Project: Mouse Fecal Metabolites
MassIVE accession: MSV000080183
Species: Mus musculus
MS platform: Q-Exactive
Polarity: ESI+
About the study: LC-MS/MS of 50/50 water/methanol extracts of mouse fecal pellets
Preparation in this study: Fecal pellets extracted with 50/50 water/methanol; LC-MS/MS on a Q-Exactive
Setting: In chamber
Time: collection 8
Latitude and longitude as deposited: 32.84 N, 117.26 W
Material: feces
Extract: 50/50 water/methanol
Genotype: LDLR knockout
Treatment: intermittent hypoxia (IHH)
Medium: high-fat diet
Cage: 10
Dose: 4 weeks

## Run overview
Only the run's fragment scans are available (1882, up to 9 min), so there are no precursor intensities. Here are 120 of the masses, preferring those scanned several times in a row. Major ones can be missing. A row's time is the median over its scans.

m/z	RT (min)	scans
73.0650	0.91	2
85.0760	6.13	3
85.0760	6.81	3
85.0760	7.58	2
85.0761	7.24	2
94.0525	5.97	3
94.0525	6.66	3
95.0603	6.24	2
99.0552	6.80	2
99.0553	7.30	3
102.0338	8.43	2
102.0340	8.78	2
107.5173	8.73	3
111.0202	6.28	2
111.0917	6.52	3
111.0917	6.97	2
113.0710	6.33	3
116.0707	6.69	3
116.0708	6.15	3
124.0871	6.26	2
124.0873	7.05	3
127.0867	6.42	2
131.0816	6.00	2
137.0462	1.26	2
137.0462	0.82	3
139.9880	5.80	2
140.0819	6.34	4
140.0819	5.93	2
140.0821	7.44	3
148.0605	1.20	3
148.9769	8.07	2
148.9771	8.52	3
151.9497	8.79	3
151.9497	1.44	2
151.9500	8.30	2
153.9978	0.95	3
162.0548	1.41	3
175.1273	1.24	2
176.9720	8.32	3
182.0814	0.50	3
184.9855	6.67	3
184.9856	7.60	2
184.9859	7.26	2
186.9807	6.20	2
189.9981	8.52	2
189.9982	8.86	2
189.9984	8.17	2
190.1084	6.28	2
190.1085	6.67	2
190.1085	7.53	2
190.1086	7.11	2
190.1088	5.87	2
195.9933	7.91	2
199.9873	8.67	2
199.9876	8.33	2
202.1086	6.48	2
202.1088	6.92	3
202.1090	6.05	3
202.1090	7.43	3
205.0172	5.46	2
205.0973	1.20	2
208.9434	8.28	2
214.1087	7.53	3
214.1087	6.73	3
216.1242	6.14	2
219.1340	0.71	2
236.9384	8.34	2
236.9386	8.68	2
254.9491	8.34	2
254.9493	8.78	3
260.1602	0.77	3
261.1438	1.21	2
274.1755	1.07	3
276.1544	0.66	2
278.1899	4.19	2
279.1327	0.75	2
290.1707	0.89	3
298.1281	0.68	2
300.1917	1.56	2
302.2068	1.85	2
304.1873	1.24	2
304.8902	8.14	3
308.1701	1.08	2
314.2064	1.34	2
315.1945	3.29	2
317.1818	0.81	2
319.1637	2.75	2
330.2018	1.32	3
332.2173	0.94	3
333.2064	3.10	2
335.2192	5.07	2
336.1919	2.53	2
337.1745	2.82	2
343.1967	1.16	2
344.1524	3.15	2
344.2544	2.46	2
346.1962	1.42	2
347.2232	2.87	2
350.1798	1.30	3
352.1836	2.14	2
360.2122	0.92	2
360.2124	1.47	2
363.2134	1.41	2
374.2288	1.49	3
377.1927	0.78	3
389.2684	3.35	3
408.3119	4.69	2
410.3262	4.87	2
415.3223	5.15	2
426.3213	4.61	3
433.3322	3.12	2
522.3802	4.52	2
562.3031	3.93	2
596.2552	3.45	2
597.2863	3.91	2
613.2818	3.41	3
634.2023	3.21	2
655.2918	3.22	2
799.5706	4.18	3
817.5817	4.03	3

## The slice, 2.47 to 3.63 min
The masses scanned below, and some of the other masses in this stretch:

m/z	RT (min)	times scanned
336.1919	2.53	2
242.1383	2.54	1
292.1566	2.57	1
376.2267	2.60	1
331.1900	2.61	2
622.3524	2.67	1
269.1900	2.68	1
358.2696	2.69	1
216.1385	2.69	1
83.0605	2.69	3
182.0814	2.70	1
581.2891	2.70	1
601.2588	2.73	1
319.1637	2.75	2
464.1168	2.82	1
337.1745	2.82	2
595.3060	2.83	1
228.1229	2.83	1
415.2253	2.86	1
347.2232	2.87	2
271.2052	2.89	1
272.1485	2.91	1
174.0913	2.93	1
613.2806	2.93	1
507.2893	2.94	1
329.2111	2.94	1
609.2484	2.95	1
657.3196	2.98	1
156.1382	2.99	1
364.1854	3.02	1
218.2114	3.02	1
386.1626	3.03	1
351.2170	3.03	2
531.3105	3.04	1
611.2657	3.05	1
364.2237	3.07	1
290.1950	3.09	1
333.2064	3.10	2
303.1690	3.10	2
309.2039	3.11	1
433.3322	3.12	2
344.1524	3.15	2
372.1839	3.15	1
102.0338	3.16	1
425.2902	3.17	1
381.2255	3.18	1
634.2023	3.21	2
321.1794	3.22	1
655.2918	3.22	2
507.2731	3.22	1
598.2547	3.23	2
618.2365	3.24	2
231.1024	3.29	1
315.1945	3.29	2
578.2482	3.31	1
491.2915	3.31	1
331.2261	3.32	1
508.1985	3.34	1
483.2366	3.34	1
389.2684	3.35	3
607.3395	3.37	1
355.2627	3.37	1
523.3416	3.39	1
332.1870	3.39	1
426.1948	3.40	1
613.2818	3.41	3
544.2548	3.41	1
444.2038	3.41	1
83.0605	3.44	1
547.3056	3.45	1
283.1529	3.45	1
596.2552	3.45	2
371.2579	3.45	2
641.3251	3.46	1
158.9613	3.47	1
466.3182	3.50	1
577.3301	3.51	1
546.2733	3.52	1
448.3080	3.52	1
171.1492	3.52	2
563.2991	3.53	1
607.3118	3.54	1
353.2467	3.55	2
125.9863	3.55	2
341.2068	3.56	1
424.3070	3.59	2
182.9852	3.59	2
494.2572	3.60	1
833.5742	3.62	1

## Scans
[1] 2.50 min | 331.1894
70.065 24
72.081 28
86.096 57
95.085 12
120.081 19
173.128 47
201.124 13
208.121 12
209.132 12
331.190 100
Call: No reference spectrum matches. No formula scored well. By mass alone: 120.081 C8H10N+, 95.085 C7H11+, 86.096 C5H12N+, 72.081 C4H10N+, 70.065 C4H8N+.

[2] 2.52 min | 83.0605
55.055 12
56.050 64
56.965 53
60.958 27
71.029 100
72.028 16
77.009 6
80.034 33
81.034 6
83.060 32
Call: Composition C4H7N2+; not identified further. This scan alone may not settle the call. Some main peaks are unassigned, so the spectrum may be mixed.

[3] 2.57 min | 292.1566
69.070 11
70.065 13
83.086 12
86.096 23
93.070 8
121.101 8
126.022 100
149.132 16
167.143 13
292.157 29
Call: A weak lead: FA 11:1 amide of taurine, C13H25NO4S, [M+H]+. (p = 0.78).
Assigned peaks:
  69.070 = C5H9+
  70.065 = C4H8N+
  83.086 = C6H11+
  86.096 = C5H12N+
  93.070 = C7H9+
  121.101 = C9H13+
  126.022 = C2H8NO3S+
  149.132 = C11H17+
  167.143 = C11H19O+
  292.157 = C13H26NO4S+ precursor

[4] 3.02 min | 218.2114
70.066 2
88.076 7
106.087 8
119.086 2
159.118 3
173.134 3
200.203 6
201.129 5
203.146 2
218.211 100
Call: C12H28NO2+; most likely C12H27NO2 as [M+H]+. No structure assigned.

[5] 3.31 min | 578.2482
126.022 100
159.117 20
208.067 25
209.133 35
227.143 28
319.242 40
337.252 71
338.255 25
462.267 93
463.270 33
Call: [M+H-H2O]+ of C26H45NO10S2; a weak lead is 3-Sulfocholyltaurine, CC(CCC(=O)NCCS(=O)(=O)O)C1CCC2C3C(O)CC4CC(OS(=O)(=O)O)CCC4(C)C3CC(O)C12C or something close to it. (p = 0.52). Likely class: Steroids and steroid derivatives.
Ranked candidates:
  3-Sulfocholyltaurine, CC(CCC(=O)NCCS(=O)(=O)O)C1CCC2C3C(O)CC4CC(OS(=O)(=O)O)CCC4(C)C3CC(O)C12C as [M+H-H2O]+ 20%
  CC(CCC(=O)NCCS(=O)(=O)O)C1CCC2C3C(OS(=O)(=O)O)CC4CC(O)CCC4(C)C3CC(O)C12C as [M+H-H2O]+ 7%
  CC(CCC(=O)NCCS(=O)(=O)O)C1CCC2C3C(O)C=C4CC(OS(=O)(=O)O)CCC4(C)C3CCC12C as [M+H]+ 6%
  none of these 67%
Assigned peaks:
  126.022 = C2H8NO3S+
  159.117 = C12H15+
  209.133 = C16H17+
  227.143 = C16H19O+
  319.242 = C24H31+
  337.252 = C24H33O+

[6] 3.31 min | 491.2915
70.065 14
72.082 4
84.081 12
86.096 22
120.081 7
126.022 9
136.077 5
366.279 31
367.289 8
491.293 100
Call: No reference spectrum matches. No formula scored well. By mass alone: 120.081 C8H10N+, 86.096 C5H12N+, 84.081 C5H10N+, 72.082 C4H10N+, 70.065 C4H8N+.

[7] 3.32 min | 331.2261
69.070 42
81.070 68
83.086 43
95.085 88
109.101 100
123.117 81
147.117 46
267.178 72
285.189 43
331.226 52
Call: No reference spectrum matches. No formula scored well. By mass alone: 147.117 C11H15+, 123.117 C9H15+, 109.101 C8H13+, 95.085 C7H11+, 83.086 C6H11+, 81.070 C6H9+, 69.070 C5H9+.

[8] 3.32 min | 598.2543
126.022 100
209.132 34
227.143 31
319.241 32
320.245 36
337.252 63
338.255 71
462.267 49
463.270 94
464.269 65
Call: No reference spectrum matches. No formula scored well.

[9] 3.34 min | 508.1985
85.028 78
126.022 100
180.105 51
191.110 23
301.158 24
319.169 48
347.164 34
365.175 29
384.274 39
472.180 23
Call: Tentative composition C25H34NO8S+. (p = 0.76).
Assigned peaks:
  85.028 = C4H5O2+
  126.022 = C2H8NO3S+
  180.105 = C7H18NO2S+
  191.110 = C9H19O2S+
  301.158 = C22H21O+
  319.169 = C22H23O2+
  347.164 = C23H23O3+
  365.175 = C23H25O4+
  472.180 = C25H30NO6S+

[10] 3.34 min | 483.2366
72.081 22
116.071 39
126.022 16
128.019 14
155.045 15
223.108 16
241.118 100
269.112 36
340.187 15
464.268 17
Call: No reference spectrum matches. No formula scored well. By mass alone: 155.045 C6H7N2O3+, 116.071 C5H10NO2+, 72.081 C4H10N+.

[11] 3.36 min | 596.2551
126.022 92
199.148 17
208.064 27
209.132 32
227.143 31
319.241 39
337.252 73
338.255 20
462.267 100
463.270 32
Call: [M+H]+ of C26H45NO10S2; a weak lead is 3-Sulfocholyltaurine, CC(CCC(=O)NCCS(=O)(=O)O)C1CCC2C3C(O)CC4CC(OS(=O)(=O)O)CCC4(C)C3CC(O)C12C or something close to it. (p = 0.52). Likely class: Steroids and steroid derivatives.
Ranked candidates for C26H45NO10S2 [M+H]+:
  3-Sulfocholyltaurine, CC(CCC(=O)NCCS(=O)(=O)O)C1CCC2C3C(O)CC4CC(OS(=O)(=O)O)CCC4(C)C3CC(O)C12C 40%
  CC(CCC(=O)NCCS(=O)(=O)O)C1CCC2C3C(OS(=O)(=O)O)CC4CC(O)CCC4(C)C3CC(O)C12C 13%
  CC(CCC(=O)NCCS(=O)(=O)O)C1CCC2C3C(OS(=O)(=O)O)C(O)C4CC(O)CCC4(C)C3CCC12C 6%
  none of these 41%
Assigned peaks:
  126.022 = C2H8NO3S+
  199.148 = C15H19+
  208.064 = C7H14NO4S+
  209.132 = C16H17+
  227.143 = C16H19O+
  319.241 = C24H31+
  337.252 = C24H33O+
  462.267 = C22H40NO9+

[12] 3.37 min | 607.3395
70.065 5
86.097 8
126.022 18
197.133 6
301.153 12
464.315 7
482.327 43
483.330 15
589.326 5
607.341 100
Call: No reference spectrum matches. No formula scored well. By mass alone: 86.097 C5H12N+, 70.065 C4H8N+.

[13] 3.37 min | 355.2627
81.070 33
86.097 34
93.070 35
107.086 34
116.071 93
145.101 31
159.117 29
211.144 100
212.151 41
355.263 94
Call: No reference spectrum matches. No formula scored well. By mass alone: 159.117 C12H15+, 145.101 C11H13+, 116.071 C5H10NO2+, 107.086 C8H11+, 93.070 C7H9+, 86.097 C5H12N+, 81.070 C6H9+.

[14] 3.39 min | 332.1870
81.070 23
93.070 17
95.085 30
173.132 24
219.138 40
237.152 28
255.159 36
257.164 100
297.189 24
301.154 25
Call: Tentative composition C16H30NO4S+. This scan alone may not settle the call.

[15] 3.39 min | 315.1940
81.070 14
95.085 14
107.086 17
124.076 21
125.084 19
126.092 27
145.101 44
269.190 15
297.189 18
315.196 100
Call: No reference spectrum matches. No formula scored well. Mass differences fit CH2O2 to 269.190. By mass alone: 145.101 C11H13+, 107.086 C8H11+, 95.085 C7H11+, 81.070 C6H9+.

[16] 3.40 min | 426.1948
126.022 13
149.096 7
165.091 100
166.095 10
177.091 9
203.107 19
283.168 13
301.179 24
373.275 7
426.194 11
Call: C21H32NO6S+; most likely C21H31NO6S as [M+H]+. No structure assigned. (p = 0.83).
Assigned peaks:
  126.022 = C2H8NO3S+
  149.096 = C10H13O+
  165.091 = C10H13O2+
  177.091 = C11H13O2+
  203.107 = C13H15O2+
  283.168 = C19H23O2+
  301.179 = C19H25O3+
  426.194 = C21H32NO6S+ precursor

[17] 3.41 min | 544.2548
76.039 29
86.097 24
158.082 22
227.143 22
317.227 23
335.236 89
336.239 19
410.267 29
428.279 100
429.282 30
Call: C26H42NO9S+; most likely C26H41NO9S as [M+H]+. No structure assigned. (p = 0.79). Likely class: Steroids and steroid derivatives. This scan alone may not settle the call.
Ranked candidates for C26H41NO9S [M+H]+:
  CC(CCC(=O)NCC(=O)O)C1CCC2C3C(=O)CC4CC(OS(=O)(=O)O)CCC4(C)C3CC(O)C12C (in silico) 7%
  CC(CCC(=O)NCC(=O)O)C1CCC2C3C(=O)CC4CC(O)CCC4(C)C3CC(OS(=O)(=O)O)C12C (in silico) 3%
  none of these 90%
Assigned peaks:
  76.039 = C2H6NO2+
  86.097 = C5H12N+
  158.082 = C7H12NO3+
  227.143 = C16H19O+
  335.236 = C24H31O+
  428.279 = C23H40O7+•

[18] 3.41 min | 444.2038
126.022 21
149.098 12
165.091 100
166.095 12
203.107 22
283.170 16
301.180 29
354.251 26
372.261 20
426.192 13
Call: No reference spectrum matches. No formula scored well. Mass differences fit H2O to 426.192.

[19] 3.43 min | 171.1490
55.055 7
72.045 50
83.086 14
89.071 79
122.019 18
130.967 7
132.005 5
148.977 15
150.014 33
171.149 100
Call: Tentatively 3-Cyclohexyl-1,1-dimethylurea, CN(C)C(=O)NC1CCCCC1 (C9H18N2O, [M+H]+). (p = 0.62).
Ranked candidates for C9H18N2O [M+H]+:
  3-Cyclohexyl-1,1-dimethylurea, CN(C)C(=O)NC1CCCCC1 62%
  none of these 38%
Assigned peaks:
  55.055 = C4H7+
  72.045 = C3H6NO+
  83.086 = C6H11+
  89.071 = C3H9N2O+
  171.149 = C9H19N2O+ precursor

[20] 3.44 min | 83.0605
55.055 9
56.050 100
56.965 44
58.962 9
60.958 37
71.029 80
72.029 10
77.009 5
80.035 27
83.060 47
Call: Composition C4H7N2+; not identified further. This scan alone may not settle the call. Some main peaks are unassigned, so the spectrum may be mixed.

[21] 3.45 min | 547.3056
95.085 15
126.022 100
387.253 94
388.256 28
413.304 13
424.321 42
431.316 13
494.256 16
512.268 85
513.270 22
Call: Tentative composition C26H47N2O8S+. Another ion of the same compound would help confirm this. (p = 0.83).
Assigned peaks:
  95.085 = C7H11+
  126.022 = C2H8NO3S+
  387.253 = C24H35O4+
  413.304 = C22H41N2O5+
  424.321 = C25H44O5+•
  431.316 = C24H47O4S+
  494.256 = C26H40NO6S+
  512.268 = C26H42NO7S+

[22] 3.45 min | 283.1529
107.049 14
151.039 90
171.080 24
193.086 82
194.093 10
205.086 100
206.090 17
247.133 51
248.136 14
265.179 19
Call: C15H23O5+; most likely C15H22O5 as [M+H]+. No structure assigned. (p = 0.85).
Assigned peaks:
  107.049 = C7H7O+
  151.039 = C8H7O3+
  171.080 = C12H11O+
  193.086 = C11H13O3+
  194.093 = C11H14O3+•
  205.086 = C12H13O3+
  247.133 = C15H19O3+

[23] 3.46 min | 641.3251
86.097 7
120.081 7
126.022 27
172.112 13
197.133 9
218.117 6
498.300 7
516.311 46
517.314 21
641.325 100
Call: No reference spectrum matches. No formula scored well. By mass alone: 172.112 C12H14N+, 120.081 C8H10N+, 86.097 C5H12N+.

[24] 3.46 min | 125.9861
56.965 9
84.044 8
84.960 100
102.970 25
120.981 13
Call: Probably not a sample metabolite as such: calcium adduct ion, CaC3H4NO2+. (p = 0.65)

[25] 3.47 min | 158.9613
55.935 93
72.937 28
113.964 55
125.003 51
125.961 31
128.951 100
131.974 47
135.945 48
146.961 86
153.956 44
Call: Likely salt cluster ion. (p = 0.80)

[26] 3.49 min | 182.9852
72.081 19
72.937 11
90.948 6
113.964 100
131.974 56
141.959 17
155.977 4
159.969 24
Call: Likely inorganic or metal-containing ion. (p = 0.80)

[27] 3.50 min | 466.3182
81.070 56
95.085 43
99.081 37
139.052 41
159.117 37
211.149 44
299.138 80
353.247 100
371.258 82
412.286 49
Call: [M+H]+ of C26H43NO6; a weak lead is glycohyocholic acid, CC(CCC(=O)NCC(=O)O)C1CCC2C3C(O)C(O)C4CC(O)CCC4(C)C3CCC12C or something close to it. (p = 0.68). Likely class: Steroids and steroid derivatives. This scan alone may not settle the call.
Assigned peaks:
  81.070 = C6H9+
  95.085 = C7H11+
  99.081 = C6H11O+
  159.117 = C12H15+
  211.149 = C16H19+
  299.138 = C14H21NO6+•
  353.247 = C24H33O2+
  371.258 = C24H35O3+
  412.286 = C26H38NO3+

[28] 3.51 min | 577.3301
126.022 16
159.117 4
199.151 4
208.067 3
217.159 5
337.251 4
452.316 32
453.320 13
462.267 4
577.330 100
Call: Tentative composition C31H49N2O6S+. (p = 0.76).
Assigned peaks:
  126.022 = C2H8NO3S+
  159.117 = C12H15+
  199.151 = C12H23S+
  208.067 = C10H12N2OS+•
  217.159 = C15H21O+
  577.330 = C31H49N2O6S+ precursor

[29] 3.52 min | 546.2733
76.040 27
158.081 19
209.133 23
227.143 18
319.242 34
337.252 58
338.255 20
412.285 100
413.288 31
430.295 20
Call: [M+H]+ of C26H43NO9S; a weak lead is CC(CCC(=O)NCC(=O)O)C1CCC2C3C(O)CC4CC(OS(=O)(=O)O)CCC4(C)C3CC(O)C12C or something close to it. (p = 0.52). Likely class: Steroids and steroid derivatives.
Ranked candidates for C26H43NO9S [M+H]+:
  CC(CCC(=O)NCC(=O)O)C1CCC2C3C(O)CC4CC(OS(=O)(=O)O)CCC4(C)C3CC(O)C12C 20%
  CC(CCC(=O)NCC(=O)O)C1CCC2C3C(OS(=O)(=O)O)CC4CC(O)CCC4(C)C3CC(O)C12C 6%
  none of these 74%
Assigned peaks:
  76.040 = C2H6NO2+
  158.081 = C7H12NO3+
  209.133 = C16H17+
  227.143 = C16H19O+
  319.242 = C24H31+
  337.252 = C24H33O+
  412.285 = C23H40O6+•

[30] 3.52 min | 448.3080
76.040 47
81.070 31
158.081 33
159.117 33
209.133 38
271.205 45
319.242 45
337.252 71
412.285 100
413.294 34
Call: Tentative composition C26H42NO5+. (p = 0.87). Likely class: Steroids and steroid derivatives. This scan alone may not settle the call.
Assigned peaks:
  76.040 = C2H6NO2+
  81.070 = C6H9+
  158.081 = C7H12NO3+
  159.117 = C12H15+
  209.133 = C16H17+
  271.205 = C19H27O+
  319.242 = C24H31+
  337.252 = C24H33O+
  412.285 = C26H38NO3+
  413.294 = C26H39NO3+•

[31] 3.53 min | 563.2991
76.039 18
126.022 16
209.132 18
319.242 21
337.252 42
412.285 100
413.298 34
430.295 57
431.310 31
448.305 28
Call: Comes out with scan 29, and the two masses fit one molecule, C26H43NO9S, as [M+H]+ there and [M+NH4]+ here. [M+NH4]+ of C26H43NO9S; a weak lead is CC(CCC(=O)NCC(=O)O)C1CCC2C3C(O)CC4CC(OS(=O)(=O)O)CCC4(C)C3CC(O)C12C or something close to it. (p = 0.52).
Ranked candidates for C26H43NO9S [M+NH4]+:
  CC(CCC(=O)NCC(=O)O)C1CCC2C3C(O)CC4CC(OS(=O)(=O)O)CCC4(C)C3CC(O)C12C 27%
  CC(CCC(=O)NCC(=O)O)C1CCC2C3C(OS(=O)(=O)O)CC4CC(O)CCC4(C)C3CC(O)C12C 8%
  none of these 65%
Assigned peaks:
  76.039 = C2H6NO2+
  126.022 = C2H8NO3S+
  412.285 = C23H40O6+•
  431.310 = C22H43N2O6+

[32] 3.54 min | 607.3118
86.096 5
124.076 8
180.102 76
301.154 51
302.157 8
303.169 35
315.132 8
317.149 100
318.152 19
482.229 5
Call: C33H43N4O7+; most likely C33H42N4O7 as [M+H]+. No structure assigned. (p = 0.75). Likely class: Tetrapyrroles and derivatives.
Assigned peaks:
  86.096 = C5H12N+
  124.076 = C7H10NO+
  180.102 = C10H14NO2+
  301.154 = C17H21N2O3+
  303.169 = C17H23N2O3+
  315.132 = C17H19N2O4+
  317.149 = C17H21N2O4+
  482.229 = C26H32N3O6+

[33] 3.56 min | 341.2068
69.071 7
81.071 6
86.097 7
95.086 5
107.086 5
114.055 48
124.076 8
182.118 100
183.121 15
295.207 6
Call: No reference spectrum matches. Ranked ion formulas (unconfirmed): C17H29N2O5+, score 0.47. By mass alone: 114.055 C5H8NO2+, 107.086 C8H11+, 95.086 C7H11+, 86.097 C5H12N+, 81.071 C6H9+, 69.071 C5H9+.

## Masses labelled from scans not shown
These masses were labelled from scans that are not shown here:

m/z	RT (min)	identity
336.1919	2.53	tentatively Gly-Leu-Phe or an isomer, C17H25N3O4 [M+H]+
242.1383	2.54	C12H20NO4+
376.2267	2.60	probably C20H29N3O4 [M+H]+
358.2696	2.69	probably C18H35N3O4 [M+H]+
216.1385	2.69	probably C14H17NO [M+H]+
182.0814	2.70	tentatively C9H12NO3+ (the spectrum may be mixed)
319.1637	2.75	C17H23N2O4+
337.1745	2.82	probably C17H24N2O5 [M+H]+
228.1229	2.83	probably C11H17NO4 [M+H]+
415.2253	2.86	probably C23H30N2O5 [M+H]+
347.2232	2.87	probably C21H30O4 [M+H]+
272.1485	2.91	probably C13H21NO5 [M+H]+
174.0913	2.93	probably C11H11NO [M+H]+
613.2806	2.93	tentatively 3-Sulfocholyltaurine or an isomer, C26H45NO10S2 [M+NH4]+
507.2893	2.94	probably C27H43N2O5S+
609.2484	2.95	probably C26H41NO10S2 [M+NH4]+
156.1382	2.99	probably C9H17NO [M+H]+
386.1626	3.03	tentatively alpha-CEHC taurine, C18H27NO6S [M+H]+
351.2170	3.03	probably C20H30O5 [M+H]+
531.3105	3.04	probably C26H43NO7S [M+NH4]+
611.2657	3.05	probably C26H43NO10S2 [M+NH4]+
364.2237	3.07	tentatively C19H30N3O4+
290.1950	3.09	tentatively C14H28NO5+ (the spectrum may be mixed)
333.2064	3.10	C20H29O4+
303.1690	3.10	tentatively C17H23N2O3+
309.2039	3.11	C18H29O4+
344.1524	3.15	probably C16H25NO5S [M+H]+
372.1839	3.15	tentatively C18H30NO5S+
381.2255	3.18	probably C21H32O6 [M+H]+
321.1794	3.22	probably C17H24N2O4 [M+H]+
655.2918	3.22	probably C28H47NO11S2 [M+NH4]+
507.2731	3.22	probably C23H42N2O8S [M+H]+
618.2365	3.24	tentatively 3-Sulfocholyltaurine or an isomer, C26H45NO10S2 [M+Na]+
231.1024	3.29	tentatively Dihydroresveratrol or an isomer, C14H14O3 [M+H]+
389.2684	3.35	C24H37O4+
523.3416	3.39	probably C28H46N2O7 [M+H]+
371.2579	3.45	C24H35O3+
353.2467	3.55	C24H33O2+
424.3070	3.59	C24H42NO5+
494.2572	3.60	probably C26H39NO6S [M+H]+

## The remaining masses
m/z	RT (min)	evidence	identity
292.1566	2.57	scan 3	tentatively FA 11:1 amide of taurine, C13H25NO4S [M+H]+
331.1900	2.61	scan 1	unlabelled
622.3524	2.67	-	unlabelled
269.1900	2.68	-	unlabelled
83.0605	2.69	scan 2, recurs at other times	probably C4H7N2+ (the spectrum may be mixed) (perhaps background, or a peak's tail)
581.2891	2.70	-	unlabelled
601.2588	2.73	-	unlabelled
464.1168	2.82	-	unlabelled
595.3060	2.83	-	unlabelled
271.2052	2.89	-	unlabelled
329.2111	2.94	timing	probably [M+H-H2O]+ of the molecule that gives 347.2232 (C21H30O4)
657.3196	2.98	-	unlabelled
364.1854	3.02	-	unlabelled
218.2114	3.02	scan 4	probably C12H27NO2 [M+H]+
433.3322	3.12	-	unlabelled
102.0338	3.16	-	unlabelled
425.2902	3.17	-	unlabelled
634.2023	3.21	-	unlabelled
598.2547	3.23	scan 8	unlabelled
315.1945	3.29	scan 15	unlabelled
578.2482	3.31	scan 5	tentatively 3-Sulfocholyltaurine or an isomer, C26H45NO10S2 [M+H-H2O]+
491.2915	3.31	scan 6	unlabelled
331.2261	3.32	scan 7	unlabelled
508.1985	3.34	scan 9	tentatively C25H34NO8S+
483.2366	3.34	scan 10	unlabelled
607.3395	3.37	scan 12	unlabelled
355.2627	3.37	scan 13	unlabelled
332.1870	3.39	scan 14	tentatively C16H30NO4S+
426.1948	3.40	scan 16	probably C21H31NO6S [M+H]+
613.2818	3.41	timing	probably [M+NH4]+ of the molecule that gives 596.2552 (tentatively 3-Sulfocholyltaurine or an isomer)
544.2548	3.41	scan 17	probably C26H41NO9S [M+H]+
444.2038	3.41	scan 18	unlabelled
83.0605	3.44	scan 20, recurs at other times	probably C4H7N2+ (the spectrum may be mixed) (perhaps background, or a peak's tail)
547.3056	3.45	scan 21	tentatively C26H47N2O8S+
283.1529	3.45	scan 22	probably C15H22O5 [M+H]+
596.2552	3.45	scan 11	tentatively 3-Sulfocholyltaurine or an isomer, C26H45NO10S2 [M+H]+
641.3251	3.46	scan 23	unlabelled
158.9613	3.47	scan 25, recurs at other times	probably a salt cluster ion (perhaps background, or a peak's tail)
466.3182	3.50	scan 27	tentatively glycohyocholic acid or an isomer, C26H43NO6 [M+H]+
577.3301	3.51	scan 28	tentatively C31H49N2O6S+
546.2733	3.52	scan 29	tentatively CC(CCC(=O)NCC(=O)O)C1CCC2C3C(O)CC4CC(OS(=O)(=O)O)CCC4(C)C3CC(O)C12C or an isomer, C26H43NO9S [M+H]+
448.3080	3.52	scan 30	tentatively C26H42NO5+
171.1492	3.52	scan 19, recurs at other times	tentatively 3-Cyclohexyl-1,1-dimethylurea, C9H18N2O [M+H]+ (perhaps background, or a peak's tail)
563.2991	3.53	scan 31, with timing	probably [M+NH4]+ of the molecule that gives 546.2733 (C26H43NO9S)
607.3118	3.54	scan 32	probably C33H42N4O7 [M+H]+
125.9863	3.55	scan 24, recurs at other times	probably a calcium adduct ion (perhaps background, or a peak's tail)
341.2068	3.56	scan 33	unlabelled
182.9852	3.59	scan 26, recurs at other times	probably an inorganic or metal-containing ion (perhaps background, or a peak's tail)
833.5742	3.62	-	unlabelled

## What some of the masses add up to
- At 2.87 min, 2 masses probably come from one molecule, C21H30O4: 347.2232 [M+H]+ and 329.2111 [M+H-H2O]+.
- At 3.45 min, 2 masses probably come from one molecule, tentatively 3-Sulfocholyltaurine or an isomer (C26H45NO10S2): 596.2552 [M+H]+ and 613.2818 [M+NH4]+.
- At 3.52 min, 2 masses probably come from one molecule, tentatively CC(CCC(=O)NCC(=O)O)C1CCC2C3C(O)CC4CC(OS(=O)(=O)O)CCC4(C)C3CC(O)C12C or an isomer (C26H43NO9S): 546.2733 [M+H]+ and 563.2991 [M+NH4]+.